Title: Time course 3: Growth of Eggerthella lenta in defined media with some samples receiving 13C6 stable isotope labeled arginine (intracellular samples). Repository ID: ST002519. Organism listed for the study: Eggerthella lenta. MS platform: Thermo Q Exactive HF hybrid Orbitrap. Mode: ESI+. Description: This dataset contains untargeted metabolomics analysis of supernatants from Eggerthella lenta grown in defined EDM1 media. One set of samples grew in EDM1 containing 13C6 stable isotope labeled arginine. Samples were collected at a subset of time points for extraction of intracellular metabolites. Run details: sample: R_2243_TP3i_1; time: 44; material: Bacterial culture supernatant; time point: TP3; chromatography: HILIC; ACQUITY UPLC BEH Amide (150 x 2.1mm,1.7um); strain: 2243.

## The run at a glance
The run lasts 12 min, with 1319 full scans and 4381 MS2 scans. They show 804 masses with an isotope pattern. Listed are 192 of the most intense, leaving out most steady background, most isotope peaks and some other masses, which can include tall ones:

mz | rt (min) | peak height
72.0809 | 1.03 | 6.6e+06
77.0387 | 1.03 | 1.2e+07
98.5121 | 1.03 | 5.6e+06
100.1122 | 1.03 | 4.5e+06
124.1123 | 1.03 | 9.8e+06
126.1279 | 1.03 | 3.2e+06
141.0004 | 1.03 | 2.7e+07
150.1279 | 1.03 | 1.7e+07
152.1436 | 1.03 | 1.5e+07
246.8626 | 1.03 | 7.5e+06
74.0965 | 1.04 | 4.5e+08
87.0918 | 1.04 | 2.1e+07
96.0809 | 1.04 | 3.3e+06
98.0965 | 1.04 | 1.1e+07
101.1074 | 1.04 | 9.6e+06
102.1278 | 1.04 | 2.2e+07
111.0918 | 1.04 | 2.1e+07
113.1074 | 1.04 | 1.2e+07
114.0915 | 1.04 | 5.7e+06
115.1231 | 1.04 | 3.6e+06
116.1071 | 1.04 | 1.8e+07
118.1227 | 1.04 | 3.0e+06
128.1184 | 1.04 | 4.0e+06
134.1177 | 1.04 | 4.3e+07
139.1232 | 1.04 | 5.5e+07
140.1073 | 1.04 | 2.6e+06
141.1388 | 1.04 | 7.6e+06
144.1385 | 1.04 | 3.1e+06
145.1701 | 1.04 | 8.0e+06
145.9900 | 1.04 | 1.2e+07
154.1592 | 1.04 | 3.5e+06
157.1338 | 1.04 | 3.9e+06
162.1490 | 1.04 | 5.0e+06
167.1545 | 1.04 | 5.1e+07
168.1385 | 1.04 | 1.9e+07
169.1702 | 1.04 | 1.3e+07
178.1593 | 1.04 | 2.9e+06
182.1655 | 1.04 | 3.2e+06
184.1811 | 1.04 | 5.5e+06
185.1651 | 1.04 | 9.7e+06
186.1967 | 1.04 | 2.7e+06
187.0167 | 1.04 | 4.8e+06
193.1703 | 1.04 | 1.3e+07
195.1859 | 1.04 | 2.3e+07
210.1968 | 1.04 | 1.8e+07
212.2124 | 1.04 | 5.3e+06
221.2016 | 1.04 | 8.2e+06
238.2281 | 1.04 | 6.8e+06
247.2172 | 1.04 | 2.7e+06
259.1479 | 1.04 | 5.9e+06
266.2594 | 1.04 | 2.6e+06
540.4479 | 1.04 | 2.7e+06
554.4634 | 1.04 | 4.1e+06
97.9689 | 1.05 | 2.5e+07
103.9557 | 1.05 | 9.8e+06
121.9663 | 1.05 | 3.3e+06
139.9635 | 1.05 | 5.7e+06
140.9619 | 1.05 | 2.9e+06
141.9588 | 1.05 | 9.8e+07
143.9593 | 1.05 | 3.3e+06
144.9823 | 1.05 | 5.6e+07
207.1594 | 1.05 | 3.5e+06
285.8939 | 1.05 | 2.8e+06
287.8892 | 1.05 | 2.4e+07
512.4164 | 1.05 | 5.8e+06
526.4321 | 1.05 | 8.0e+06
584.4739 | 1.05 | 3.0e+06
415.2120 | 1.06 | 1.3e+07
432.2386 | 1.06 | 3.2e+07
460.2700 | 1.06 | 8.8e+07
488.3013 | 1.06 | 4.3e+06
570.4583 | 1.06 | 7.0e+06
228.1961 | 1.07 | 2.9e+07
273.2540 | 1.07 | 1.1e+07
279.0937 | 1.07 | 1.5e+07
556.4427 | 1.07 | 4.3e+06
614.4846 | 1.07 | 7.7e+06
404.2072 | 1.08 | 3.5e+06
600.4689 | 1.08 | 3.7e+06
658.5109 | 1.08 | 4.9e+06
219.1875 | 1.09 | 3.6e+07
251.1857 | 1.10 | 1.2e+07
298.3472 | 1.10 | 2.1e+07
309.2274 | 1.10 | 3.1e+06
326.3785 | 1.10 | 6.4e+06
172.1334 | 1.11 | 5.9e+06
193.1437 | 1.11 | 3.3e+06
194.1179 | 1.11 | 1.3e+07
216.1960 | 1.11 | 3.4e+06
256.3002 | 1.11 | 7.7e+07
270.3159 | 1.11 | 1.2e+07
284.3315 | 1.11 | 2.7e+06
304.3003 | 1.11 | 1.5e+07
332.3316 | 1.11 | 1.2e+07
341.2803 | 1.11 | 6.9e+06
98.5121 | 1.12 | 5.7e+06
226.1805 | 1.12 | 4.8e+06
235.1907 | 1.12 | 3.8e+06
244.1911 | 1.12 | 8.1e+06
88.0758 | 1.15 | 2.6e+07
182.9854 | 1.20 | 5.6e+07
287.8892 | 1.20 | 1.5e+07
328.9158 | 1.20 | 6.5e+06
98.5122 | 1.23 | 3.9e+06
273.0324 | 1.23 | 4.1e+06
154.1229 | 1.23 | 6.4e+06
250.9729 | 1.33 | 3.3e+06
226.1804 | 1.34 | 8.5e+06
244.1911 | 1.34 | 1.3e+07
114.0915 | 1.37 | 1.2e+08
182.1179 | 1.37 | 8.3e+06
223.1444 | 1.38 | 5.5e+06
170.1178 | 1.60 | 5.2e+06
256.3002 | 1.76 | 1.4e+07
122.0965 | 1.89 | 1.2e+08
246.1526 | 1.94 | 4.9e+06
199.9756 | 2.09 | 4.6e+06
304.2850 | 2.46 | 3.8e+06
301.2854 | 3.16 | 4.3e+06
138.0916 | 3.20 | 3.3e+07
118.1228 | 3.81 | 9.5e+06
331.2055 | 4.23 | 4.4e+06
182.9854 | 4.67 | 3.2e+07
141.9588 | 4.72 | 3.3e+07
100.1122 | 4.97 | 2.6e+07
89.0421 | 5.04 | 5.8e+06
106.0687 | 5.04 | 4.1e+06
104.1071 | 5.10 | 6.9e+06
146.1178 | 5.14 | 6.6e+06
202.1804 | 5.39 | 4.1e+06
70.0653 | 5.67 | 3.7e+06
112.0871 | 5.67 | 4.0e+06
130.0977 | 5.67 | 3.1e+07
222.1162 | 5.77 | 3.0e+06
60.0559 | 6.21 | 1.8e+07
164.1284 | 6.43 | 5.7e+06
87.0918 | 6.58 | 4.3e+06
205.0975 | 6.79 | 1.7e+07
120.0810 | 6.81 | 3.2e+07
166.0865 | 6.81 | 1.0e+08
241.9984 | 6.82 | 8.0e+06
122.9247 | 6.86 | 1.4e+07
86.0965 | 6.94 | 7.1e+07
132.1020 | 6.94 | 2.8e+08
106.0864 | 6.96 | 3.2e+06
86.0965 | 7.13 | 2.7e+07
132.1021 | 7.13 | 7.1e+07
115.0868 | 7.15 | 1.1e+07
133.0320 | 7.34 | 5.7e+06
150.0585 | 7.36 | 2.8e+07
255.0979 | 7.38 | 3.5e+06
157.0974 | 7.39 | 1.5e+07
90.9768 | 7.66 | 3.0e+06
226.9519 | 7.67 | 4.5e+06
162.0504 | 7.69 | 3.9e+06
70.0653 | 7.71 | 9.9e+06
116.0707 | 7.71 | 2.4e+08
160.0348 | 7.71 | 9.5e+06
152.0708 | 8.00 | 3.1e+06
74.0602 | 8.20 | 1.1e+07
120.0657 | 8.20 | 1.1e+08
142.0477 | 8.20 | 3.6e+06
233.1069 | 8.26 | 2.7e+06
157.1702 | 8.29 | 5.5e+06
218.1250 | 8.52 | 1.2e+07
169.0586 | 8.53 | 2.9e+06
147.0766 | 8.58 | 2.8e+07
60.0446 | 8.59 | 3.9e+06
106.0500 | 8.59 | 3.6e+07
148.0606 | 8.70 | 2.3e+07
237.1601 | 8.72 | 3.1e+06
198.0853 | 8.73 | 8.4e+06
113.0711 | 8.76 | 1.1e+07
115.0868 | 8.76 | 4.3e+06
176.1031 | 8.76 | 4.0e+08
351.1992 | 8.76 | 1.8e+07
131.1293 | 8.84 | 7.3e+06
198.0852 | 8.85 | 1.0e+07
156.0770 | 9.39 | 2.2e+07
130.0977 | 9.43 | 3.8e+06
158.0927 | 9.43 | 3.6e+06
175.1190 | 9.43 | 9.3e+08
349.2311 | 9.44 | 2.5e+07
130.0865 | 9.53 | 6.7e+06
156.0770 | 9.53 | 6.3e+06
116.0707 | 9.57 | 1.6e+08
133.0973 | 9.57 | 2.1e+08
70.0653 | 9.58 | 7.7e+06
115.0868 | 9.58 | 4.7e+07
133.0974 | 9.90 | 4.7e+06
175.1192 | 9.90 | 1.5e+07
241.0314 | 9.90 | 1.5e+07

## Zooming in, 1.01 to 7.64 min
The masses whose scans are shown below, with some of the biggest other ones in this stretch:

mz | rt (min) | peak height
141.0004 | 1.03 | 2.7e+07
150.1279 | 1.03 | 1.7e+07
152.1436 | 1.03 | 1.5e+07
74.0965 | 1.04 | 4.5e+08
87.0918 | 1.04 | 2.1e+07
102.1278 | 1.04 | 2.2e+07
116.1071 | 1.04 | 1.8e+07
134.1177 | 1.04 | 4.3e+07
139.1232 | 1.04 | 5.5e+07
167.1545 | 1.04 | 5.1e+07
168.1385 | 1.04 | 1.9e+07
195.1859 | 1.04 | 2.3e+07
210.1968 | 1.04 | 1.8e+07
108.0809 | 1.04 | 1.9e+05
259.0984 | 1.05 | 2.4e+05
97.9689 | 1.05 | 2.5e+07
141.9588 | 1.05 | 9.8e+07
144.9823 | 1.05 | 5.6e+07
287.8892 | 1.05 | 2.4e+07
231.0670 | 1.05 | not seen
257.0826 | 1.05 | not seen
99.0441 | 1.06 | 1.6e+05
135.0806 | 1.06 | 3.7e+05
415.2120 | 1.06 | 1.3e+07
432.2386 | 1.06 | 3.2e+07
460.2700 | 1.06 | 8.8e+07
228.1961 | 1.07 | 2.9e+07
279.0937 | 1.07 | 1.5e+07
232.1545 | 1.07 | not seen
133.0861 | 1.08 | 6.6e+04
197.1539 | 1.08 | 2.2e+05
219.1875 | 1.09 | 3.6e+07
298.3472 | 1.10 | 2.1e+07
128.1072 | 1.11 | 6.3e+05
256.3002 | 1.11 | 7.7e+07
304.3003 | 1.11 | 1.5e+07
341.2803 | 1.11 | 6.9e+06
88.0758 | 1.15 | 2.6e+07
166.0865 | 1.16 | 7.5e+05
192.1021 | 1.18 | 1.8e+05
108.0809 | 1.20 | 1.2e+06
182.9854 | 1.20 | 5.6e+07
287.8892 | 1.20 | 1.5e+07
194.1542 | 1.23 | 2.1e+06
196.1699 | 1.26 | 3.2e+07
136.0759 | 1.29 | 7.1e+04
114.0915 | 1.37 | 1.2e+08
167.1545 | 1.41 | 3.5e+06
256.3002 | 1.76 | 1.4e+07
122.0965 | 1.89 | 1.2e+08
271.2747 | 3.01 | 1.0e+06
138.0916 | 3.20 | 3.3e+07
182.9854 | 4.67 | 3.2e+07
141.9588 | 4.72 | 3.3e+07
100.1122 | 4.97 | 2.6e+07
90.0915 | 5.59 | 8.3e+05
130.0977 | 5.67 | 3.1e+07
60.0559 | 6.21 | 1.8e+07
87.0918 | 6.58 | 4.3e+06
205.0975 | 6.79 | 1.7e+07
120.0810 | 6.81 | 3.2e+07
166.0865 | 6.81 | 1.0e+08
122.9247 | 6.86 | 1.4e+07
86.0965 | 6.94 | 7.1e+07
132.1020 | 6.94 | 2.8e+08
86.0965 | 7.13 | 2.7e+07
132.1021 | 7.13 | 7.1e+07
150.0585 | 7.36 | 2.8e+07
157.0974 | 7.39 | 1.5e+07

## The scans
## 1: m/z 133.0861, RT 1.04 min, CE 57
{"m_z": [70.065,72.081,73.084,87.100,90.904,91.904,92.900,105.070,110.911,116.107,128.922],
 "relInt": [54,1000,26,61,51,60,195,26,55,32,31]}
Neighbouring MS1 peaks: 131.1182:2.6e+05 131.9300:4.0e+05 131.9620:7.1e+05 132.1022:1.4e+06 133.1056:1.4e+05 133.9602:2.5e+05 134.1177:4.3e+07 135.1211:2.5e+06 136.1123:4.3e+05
C6H13O3+; most likely C6H12O3 as [M+H]+. No structure assigned. Much of the strong signal is not assigned to this ion.

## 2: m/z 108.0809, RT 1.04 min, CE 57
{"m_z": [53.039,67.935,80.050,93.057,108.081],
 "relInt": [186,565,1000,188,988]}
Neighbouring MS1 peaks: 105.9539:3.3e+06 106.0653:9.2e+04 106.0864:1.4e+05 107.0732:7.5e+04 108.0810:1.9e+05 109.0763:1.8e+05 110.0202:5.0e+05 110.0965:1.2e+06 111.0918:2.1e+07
C7H10N+; most likely C7H9N as [M+H]+. No structure assigned.
Peak assignments:
- 108.081 C7H10N+ (precursor)
- 93.057 C6H7N+•
- 80.050 C5H6N+
- 53.039 C4H5+
Chance of each structure for C7H9N [M+H]+:
- 3-ethylpyridine, CCc1cccnc1 0.21
- 2-ethylpyridine, CCc1ccccn1 0.08
- none of these 0.71

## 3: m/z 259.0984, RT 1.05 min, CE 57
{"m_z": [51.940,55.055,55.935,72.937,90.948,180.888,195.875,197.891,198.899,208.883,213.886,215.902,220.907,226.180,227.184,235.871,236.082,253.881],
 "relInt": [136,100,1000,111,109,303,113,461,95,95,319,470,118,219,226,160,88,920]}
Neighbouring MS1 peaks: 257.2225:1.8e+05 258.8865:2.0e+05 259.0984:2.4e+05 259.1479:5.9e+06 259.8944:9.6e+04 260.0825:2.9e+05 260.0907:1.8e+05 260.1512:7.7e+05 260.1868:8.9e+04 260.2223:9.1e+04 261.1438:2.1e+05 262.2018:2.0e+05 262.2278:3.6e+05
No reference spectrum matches. No formula scored well. By mass alone: 55.055 C4H7+. The spectrum may be mixed.

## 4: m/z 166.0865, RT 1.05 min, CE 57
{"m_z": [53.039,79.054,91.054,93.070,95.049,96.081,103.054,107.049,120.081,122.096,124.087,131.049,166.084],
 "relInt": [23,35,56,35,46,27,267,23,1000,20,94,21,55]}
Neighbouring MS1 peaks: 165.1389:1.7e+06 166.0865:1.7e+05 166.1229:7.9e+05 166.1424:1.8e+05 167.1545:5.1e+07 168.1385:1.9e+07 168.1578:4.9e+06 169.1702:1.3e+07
[M+H]+, C9H11NO2, NC(Cc1ccccc1)C(=O)O, Phenylalanine [level 2].
Peak assignments:
- 120.081 C8H10N+ phenylalanine immonium
- 107.049 C7H7O+
- 103.054 C8H7+
- 95.049 C6H7O+
- 93.070 C7H9+ from *Cc1ccccc1
- 91.054 C7H7+ benzyl/tropylium
- 79.054 C6H7+ from *c1ccccc1
- 53.039 C4H5+

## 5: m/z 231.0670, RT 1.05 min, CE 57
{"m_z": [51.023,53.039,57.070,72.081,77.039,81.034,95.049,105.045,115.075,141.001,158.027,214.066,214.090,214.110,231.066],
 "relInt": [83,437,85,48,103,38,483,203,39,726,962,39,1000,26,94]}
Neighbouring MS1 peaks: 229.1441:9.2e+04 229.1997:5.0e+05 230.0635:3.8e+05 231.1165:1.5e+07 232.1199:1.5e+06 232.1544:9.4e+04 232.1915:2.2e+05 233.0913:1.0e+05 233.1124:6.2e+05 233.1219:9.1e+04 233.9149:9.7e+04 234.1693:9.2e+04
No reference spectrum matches. No formula scored well. By mass alone: 105.045 C6H5N2+, 95.049 C6H7O+, 77.039 C6H5+, 57.070 C4H9+, 53.039 C4H5+, 51.023 C4H3+.

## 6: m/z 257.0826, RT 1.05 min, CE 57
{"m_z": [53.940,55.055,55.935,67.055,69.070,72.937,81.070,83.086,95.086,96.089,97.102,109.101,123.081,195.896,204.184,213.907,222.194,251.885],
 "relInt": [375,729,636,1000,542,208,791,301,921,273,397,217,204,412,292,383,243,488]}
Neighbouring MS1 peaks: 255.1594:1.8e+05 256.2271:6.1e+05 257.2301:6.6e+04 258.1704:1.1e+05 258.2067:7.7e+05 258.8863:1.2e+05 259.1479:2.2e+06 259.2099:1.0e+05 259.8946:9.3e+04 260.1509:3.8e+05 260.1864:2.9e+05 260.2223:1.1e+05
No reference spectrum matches. No formula scored well. By mass alone: 109.101 C8H13+, 95.086 C7H11+, 83.086 C6H11+, 81.070 C6H9+, 69.070 C5H9+, 67.055 C5H7+, 55.055 C4H7+.

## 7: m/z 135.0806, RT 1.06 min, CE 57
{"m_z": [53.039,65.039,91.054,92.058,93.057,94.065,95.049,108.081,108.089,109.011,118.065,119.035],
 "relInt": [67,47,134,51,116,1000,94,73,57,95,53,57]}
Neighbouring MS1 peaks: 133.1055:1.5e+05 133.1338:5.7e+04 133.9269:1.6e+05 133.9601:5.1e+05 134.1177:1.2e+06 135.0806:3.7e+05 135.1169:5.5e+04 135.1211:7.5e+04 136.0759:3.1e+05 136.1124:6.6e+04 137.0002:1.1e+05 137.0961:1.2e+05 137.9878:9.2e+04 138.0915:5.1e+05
C9H11O+; most likely C9H10O as [M+H]+. No structure assigned. Much of the strong signal is not assigned to this ion.

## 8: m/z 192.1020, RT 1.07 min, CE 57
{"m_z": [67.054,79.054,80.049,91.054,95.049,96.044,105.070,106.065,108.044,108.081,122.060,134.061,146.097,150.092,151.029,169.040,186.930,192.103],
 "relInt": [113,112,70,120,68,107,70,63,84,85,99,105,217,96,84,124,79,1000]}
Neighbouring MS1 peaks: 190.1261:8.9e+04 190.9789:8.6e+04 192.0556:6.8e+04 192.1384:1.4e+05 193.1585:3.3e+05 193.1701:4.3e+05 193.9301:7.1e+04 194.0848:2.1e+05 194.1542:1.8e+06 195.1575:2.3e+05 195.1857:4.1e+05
The ion is C11H14NO2+.
Peak assignments:
- 192.103 C11H14NO2+ (precursor)
- 150.092 C9H12NO+
- 146.097 C10H12N+
- 134.061 C8H8NO+
- 122.060 C7H8NO+
- 108.081 C7H10N+
- 108.044 C6H6NO+
- 106.065 C7H8N+
- 105.070 C8H9+
- 96.044 C5H6NO+
- 95.049 C6H7O+
- 91.054 C7H7+
- 80.049 C5H6N+
- 79.054 C6H7+
- 67.054 C5H7+

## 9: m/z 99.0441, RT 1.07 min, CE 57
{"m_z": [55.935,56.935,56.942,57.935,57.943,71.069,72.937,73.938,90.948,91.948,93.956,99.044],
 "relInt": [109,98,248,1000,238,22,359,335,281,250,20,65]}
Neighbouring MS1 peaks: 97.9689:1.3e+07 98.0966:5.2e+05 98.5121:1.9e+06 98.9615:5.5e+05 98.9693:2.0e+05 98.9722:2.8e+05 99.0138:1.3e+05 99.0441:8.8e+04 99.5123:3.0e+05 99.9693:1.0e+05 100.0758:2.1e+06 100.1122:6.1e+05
Reads as inorganic or metal-containing ion. The spectrum may be mixed.

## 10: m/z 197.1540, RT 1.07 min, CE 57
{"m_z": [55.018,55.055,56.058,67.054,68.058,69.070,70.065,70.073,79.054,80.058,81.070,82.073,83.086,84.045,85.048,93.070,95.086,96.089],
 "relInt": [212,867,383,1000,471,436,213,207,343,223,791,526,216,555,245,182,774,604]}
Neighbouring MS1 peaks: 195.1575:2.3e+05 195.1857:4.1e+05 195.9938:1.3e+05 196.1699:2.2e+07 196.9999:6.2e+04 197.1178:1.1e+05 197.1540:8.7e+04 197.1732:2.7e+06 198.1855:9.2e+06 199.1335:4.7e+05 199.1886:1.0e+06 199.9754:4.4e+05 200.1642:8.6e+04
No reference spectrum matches. No formula scored well. By mass alone: 95.086 C7H11+, 93.070 C7H9+, 83.086 C6H11+, 81.070 C6H9+, 79.054 C6H7+, 69.070 C5H9+, 67.054 C5H7+, 55.055 C4H7+, 55.018 C3H3O+. The spectrum may be mixed.

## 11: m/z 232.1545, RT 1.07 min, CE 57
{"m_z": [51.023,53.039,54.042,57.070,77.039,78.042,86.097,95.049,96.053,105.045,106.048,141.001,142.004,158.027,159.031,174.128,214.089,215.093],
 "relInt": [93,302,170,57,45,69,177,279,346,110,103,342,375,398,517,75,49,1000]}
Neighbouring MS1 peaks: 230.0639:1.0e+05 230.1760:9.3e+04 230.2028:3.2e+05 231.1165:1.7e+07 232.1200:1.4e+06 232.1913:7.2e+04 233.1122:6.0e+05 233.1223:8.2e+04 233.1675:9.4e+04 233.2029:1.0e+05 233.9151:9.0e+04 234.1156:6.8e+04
Tentative composition C11H22NO4+. A better scan would help confirm this. Much of the strong signal is not assigned to this ion.

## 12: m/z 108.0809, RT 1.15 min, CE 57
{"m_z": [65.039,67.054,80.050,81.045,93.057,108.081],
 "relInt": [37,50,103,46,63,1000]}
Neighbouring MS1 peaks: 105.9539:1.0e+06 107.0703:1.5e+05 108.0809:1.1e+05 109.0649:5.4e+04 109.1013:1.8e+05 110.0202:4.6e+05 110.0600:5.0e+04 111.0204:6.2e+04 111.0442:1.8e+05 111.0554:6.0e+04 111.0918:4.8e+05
The ion is C7H10N+.
Peak assignments:
- 108.081 C7H10N+ (precursor)
- 93.057 C6H7N+•
- 80.050 C5H6N+
- 67.054 C5H7+
- 65.039 C5H5+

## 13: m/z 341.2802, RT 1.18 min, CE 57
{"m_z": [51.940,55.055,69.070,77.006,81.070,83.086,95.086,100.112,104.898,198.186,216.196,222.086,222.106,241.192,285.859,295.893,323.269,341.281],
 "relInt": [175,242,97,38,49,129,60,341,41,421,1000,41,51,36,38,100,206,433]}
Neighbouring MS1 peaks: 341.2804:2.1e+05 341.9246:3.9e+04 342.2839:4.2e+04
CUDA (internal standard), C19H36N2O3, [M+H]+, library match (level 2). SMILES O=C(O)CCCCCCCCCCCNC(=O)NC1CCCCC1 The spectrum does not place double bonds or branches. Class: Lipids and lipid-like molecules / Fatty Acyls.
Peak assignments:
- 341.281 C19H37N2O3+ (precursor)
- 323.269 C19H35N2O2+
- 241.192 C13H25N2O2+
- 216.196 C12H26NO2+
- 198.186 C12H24NO+
- 100.112 C6H14N+
- 95.086 C7H11+
- 83.086 C6H11+
- 81.070 C6H9+
- 69.070 C5H9+
- 55.055 C4H7+

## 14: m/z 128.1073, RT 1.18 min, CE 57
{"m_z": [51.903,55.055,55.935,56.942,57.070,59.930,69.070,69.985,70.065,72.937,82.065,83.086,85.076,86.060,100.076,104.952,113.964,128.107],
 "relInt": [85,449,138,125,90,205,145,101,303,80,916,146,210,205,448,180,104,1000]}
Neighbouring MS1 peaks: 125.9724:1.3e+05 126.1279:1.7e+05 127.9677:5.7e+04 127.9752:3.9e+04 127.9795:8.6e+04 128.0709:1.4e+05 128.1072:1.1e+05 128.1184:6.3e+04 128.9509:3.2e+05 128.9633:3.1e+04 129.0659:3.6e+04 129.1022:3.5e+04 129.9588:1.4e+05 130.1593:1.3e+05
The ion is C7H14NO+.
Peak assignments:
- 128.107 C7H14NO+ (precursor)
- 100.076 C5H10NO+
- 86.060 C4H8NO+
- 83.086 C6H11+
- 82.065 C5H8N+
- 70.065 C4H8N+
- 69.070 C5H9+
- 57.070 C4H9+
- 55.055 C4H7+

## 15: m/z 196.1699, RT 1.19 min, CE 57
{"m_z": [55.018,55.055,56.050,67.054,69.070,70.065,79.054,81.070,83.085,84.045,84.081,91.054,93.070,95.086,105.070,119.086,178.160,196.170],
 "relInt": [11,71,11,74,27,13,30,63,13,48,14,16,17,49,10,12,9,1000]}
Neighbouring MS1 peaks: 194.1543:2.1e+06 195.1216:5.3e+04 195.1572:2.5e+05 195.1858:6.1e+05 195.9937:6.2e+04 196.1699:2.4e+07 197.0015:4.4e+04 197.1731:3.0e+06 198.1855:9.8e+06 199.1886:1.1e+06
C12H22NO+; most likely C12H21NO as [M+H]+. No structure assigned.
Peak assignments:
- 196.170 C12H22NO+ (precursor)
- 178.160 C12H20N+
- 119.086 C9H11+
- 105.070 C8H9+
- 95.086 C7H11+
- 93.070 C7H9+
- 91.054 C7H7+
- 84.081 C5H10N+
- 84.045 C4H6NO+
- 83.085 C6H11+
- 81.070 C6H9+
- 79.054 C6H7+
- 70.065 C4H8N+
- 69.070 C5H9+
- 67.054 C5H7+
- 56.050 C3H6N+
- 55.055 C4H7+
- 55.018 C3H3O+
Chance of each structure for C12H21NO [M+H]+:
- 5-[(E)-oct-1-enyl]pyrrolidin-2-one, CCCCCCC=CC1CCC(=O)N1 0.16
- none of these 0.84

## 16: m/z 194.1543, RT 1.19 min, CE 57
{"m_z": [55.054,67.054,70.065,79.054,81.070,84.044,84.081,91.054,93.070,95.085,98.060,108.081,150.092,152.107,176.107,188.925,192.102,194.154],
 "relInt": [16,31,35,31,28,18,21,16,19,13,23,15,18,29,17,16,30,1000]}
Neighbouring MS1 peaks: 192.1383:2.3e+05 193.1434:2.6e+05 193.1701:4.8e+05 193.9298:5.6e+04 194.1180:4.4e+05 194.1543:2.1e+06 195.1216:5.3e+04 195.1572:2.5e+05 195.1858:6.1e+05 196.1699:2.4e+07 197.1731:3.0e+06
C12H20NO+; most likely C12H19NO as [M+H]+. No structure assigned.
Peak assignments:
- 194.154 C12H20NO+ (precursor)
- 152.107 C9H14NO+
- 150.092 C9H12NO+
- 108.081 C7H10N+
- 98.060 C5H8NO+
- 95.085 C7H11+
- 93.070 C7H9+
- 91.054 C7H7+
- 84.081 C5H10N+
- 84.044 C4H6NO+
- 81.070 C6H9+
- 79.054 C6H7+
- 70.065 C4H8N+
- 67.054 C5H7+
- 55.054 C4H7+

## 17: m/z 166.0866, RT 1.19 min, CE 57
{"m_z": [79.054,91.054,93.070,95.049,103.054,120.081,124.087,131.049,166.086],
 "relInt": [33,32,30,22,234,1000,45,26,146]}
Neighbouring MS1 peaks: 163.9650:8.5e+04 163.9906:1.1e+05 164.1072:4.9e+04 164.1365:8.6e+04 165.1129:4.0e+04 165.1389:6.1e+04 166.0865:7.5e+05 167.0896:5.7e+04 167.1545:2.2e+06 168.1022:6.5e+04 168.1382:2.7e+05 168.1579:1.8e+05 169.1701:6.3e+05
Level 2: Phenylalanine | C9H11NO2 | [M+H]+ | NC(Cc1ccccc1)C(=O)O.
Peak assignments:
- 166.086 C9H12NO2+ (precursor)
- 131.049 C9H7O+
- 120.081 C8H10N+
- 103.054 C8H7+
- 93.070 C7H9+
- 91.054 C7H7+
- 79.054 C6H7+

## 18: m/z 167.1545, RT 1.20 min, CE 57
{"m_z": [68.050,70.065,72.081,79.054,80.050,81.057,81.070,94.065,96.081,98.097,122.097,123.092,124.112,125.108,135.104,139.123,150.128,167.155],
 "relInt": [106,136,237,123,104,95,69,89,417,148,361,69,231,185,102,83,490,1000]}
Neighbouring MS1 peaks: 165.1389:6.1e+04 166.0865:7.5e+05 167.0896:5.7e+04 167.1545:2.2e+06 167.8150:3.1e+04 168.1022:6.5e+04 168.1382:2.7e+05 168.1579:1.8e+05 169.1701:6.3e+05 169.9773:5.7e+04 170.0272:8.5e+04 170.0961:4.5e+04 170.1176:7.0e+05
The ion is C10H19N2+. Likely class: Organonitrogen compounds.
Peak assignments:
- 167.155 C10H19N2+ (precursor)
- 150.128 C10H16N+
- 139.123 C8H15N2+
- 135.104 C9H13N+•
- 125.108 C7H13N2+
- 124.112 C8H14N+
- 123.092 C7H11N2+
- 122.097 C8H12N+
- 98.097 C6H12N+
- 96.081 C6H10N+
- 94.065 C6H8N+
- 81.070 C6H9+
- 80.050 C5H6N+
- 79.054 C6H7+
- 72.081 C4H10N+
- 70.065 C4H8N+
- 68.050 C4H6N+

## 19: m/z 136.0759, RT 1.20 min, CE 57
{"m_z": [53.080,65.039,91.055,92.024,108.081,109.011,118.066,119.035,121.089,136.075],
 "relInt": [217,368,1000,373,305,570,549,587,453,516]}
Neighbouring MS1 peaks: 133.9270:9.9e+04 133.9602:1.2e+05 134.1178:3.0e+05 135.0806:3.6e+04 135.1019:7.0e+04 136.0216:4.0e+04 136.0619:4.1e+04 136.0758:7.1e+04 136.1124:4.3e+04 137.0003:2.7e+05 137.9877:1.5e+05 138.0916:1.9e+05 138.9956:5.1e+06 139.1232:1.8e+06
The ion is C8H10NO+.
Peak assignments:
- 136.075 C8H10NO+ (precursor)
- 118.066 C8H8N+
- 108.081 C7H10N+
- 91.055 C7H7+
- 65.039 C5H5+

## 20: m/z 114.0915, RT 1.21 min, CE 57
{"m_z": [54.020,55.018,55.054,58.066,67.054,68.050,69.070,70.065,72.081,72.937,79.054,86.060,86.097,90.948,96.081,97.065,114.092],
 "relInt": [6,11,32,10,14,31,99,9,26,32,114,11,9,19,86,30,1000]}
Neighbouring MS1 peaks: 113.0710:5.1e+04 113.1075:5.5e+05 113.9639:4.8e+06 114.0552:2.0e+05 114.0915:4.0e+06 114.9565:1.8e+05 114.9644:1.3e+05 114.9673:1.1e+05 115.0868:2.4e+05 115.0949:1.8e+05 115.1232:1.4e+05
The ion is C6H12NO+.
Peak assignments:
- 114.092 C6H12NO+ (precursor)
- 97.065 C6H9O+
- 96.081 C6H10N+
- 86.097 C5H12N+
- 86.060 C4H8NO+
- 79.054 C6H7+
- 72.081 C4H10N+
- 70.065 C4H8N+
- 69.070 C5H9+
- 68.050 C4H6N+
- 67.054 C5H7+
- 58.066 C3H8N+
- 55.054 C4H7+
- 55.018 C3H3O+

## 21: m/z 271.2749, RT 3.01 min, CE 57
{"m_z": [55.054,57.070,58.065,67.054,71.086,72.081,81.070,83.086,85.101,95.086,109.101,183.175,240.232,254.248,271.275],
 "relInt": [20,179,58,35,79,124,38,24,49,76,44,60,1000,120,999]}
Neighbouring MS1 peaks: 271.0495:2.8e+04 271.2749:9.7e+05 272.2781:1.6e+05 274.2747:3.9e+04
[M+H]+ of C16H34N2O; a weak lead is N-[3-(methylamino)propyl]dodecanamide, CCCCCCCCCCCC(=O)NCCCNC or something close to it.
Peak assignments:
- 271.275 C16H35N2O+ (precursor)
- 254.248 C16H32NO+
- 240.232 C15H30NO+
- 183.175 C12H23O+
- 109.101 C8H13+
- 95.086 C7H11+
- 85.101 C6H13+
- 72.081 C4H10N+
- 71.086 C5H11+
- 58.065 C3H8N+
- 57.070 C4H9+

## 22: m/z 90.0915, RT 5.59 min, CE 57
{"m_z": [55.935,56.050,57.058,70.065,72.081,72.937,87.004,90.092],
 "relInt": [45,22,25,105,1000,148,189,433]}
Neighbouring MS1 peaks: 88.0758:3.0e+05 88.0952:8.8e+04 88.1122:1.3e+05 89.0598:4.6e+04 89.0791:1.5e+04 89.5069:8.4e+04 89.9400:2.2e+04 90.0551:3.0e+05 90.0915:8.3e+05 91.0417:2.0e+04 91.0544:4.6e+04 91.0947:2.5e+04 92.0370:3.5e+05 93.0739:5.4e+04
C4H12NO+; most likely C4H11NO as [M+H]+. No structure assigned. A better scan would help confirm this.
Peak assignments:
- 90.092 C4H12NO+ (precursor)
- 72.081 C4H10N+
Chance of each structure for C4H11NO [M+H]+:
- Dimethylethanolamine, CN(C)CCO 0.34
- 2-(ethylamino)ethanol, CCNCCO 0.03
- none of these 0.63

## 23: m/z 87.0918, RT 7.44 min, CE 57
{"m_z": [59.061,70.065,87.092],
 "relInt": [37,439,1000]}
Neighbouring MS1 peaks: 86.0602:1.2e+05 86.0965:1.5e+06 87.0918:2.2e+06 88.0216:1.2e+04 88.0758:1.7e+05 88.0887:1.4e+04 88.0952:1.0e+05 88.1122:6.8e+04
C4H11N2+; most likely C4H10N2 as [M+H]+. No structure assigned.
Peak assignments:
- 87.092 C4H11N2+ (precursor)
- 70.065 C4H8N+
- 59.061 C2H7N2+
Chance of each structure for C4H10N2 [M+H]+:
- Piperazine, C1CNCCN1 0.18
- pyrrolidin-3-amine, NC1CCNC1 0.12
- butanimidamide, CCCC(=N)N 0.04
- none of these 0.66

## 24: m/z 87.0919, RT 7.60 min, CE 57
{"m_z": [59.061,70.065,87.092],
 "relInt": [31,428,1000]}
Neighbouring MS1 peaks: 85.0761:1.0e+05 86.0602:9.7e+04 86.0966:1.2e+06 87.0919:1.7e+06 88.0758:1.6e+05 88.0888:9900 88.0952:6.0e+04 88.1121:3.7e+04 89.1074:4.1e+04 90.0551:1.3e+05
C4H11N2+; most likely C4H10N2 as [M+H]+. No structure assigned.
Peak assignments:
- 87.092 C4H11N2+ (precursor)
- 70.065 C4H8N+
- 59.061 C2H7N2+
Chance of each structure for C4H10N2 [M+H]+:
- 3-iminobutan-2-amine, CC(=N)C(C)N 0.15
- 2-methylcyclopropane-1,1-diamine, CC1CC1(N)N 0.07
- but-2-ene-1,1-diamine, CC=CC(N)N 0.03
- none of these 0.75

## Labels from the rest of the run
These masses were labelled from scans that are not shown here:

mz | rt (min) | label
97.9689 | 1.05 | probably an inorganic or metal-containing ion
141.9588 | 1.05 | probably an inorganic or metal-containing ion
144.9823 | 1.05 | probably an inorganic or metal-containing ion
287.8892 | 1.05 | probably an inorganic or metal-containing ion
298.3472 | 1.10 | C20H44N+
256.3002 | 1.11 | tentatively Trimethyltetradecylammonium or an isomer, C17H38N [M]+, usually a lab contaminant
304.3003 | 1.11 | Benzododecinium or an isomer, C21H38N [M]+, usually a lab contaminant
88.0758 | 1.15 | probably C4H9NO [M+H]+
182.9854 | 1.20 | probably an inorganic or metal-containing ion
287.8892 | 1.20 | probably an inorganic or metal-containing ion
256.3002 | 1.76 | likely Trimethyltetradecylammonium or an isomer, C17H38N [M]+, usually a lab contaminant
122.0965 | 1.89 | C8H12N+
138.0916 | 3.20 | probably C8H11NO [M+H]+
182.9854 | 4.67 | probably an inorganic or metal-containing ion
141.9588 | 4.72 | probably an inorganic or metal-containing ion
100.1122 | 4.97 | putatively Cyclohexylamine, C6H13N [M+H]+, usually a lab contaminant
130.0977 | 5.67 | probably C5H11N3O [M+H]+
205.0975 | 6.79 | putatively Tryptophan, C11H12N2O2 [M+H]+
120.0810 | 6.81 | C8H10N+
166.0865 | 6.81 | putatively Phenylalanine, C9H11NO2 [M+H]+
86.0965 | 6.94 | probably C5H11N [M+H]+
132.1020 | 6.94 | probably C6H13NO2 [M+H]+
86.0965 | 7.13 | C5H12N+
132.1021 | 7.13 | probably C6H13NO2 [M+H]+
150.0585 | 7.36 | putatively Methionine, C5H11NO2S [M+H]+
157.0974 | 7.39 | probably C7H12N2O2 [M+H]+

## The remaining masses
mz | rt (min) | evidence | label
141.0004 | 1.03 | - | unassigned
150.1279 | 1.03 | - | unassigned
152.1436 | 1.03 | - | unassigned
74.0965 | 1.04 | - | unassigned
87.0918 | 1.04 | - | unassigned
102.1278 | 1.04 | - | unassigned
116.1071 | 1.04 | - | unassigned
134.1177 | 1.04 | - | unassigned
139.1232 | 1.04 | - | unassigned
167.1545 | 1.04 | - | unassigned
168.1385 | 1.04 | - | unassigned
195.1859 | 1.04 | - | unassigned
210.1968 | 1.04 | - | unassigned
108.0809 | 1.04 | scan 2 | probably C7H9N [M+H]+
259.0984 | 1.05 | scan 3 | unassigned
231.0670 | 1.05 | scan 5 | unassigned
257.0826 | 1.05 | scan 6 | unassigned
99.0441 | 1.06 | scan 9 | probably an inorganic or metal-containing ion
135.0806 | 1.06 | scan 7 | probably C9H10O [M+H]+ (the spectrum may be mixed)
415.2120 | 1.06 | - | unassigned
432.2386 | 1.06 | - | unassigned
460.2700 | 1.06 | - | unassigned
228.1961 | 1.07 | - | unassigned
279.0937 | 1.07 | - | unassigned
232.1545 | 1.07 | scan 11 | tentatively C11H22NO4+ (the spectrum may be mixed) (not in the survey scan, so doubtful)
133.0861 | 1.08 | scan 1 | probably C6H12O3 [M+H]+ (the spectrum may be mixed)
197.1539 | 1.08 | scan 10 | unassigned
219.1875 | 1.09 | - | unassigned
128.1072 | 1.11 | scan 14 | C7H14NO+, in a PEG-type series, so probably a contaminant
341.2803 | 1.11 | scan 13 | putatively CUDA (internal standard) or an isomer, C19H36N2O3 [M+H]+, often an added standard
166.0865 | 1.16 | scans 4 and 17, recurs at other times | putatively Phenylalanine, C9H11NO2 [M+H]+ (perhaps background, or a peak's tail)
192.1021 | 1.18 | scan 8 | C11H14NO2+
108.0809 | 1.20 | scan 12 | C7H10N+
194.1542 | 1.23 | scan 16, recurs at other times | probably C12H19NO [M+H]+ (perhaps background, or a peak's tail)
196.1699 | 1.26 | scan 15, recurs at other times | probably C12H21NO [M+H]+ (perhaps background, or a peak's tail)
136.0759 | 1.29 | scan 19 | C8H10NO+
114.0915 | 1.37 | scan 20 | C6H12NO+
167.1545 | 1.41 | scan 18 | C10H19N2+
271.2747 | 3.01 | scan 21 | tentatively N-[3-(methylamino)propyl]dodecanamide or an isomer, C16H34N2O [M+H]+, usually a lab contaminant
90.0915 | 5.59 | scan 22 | probably C4H11NO [M+H]+
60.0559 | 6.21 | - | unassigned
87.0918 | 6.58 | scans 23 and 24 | probably C4H10N2 [M+H]+
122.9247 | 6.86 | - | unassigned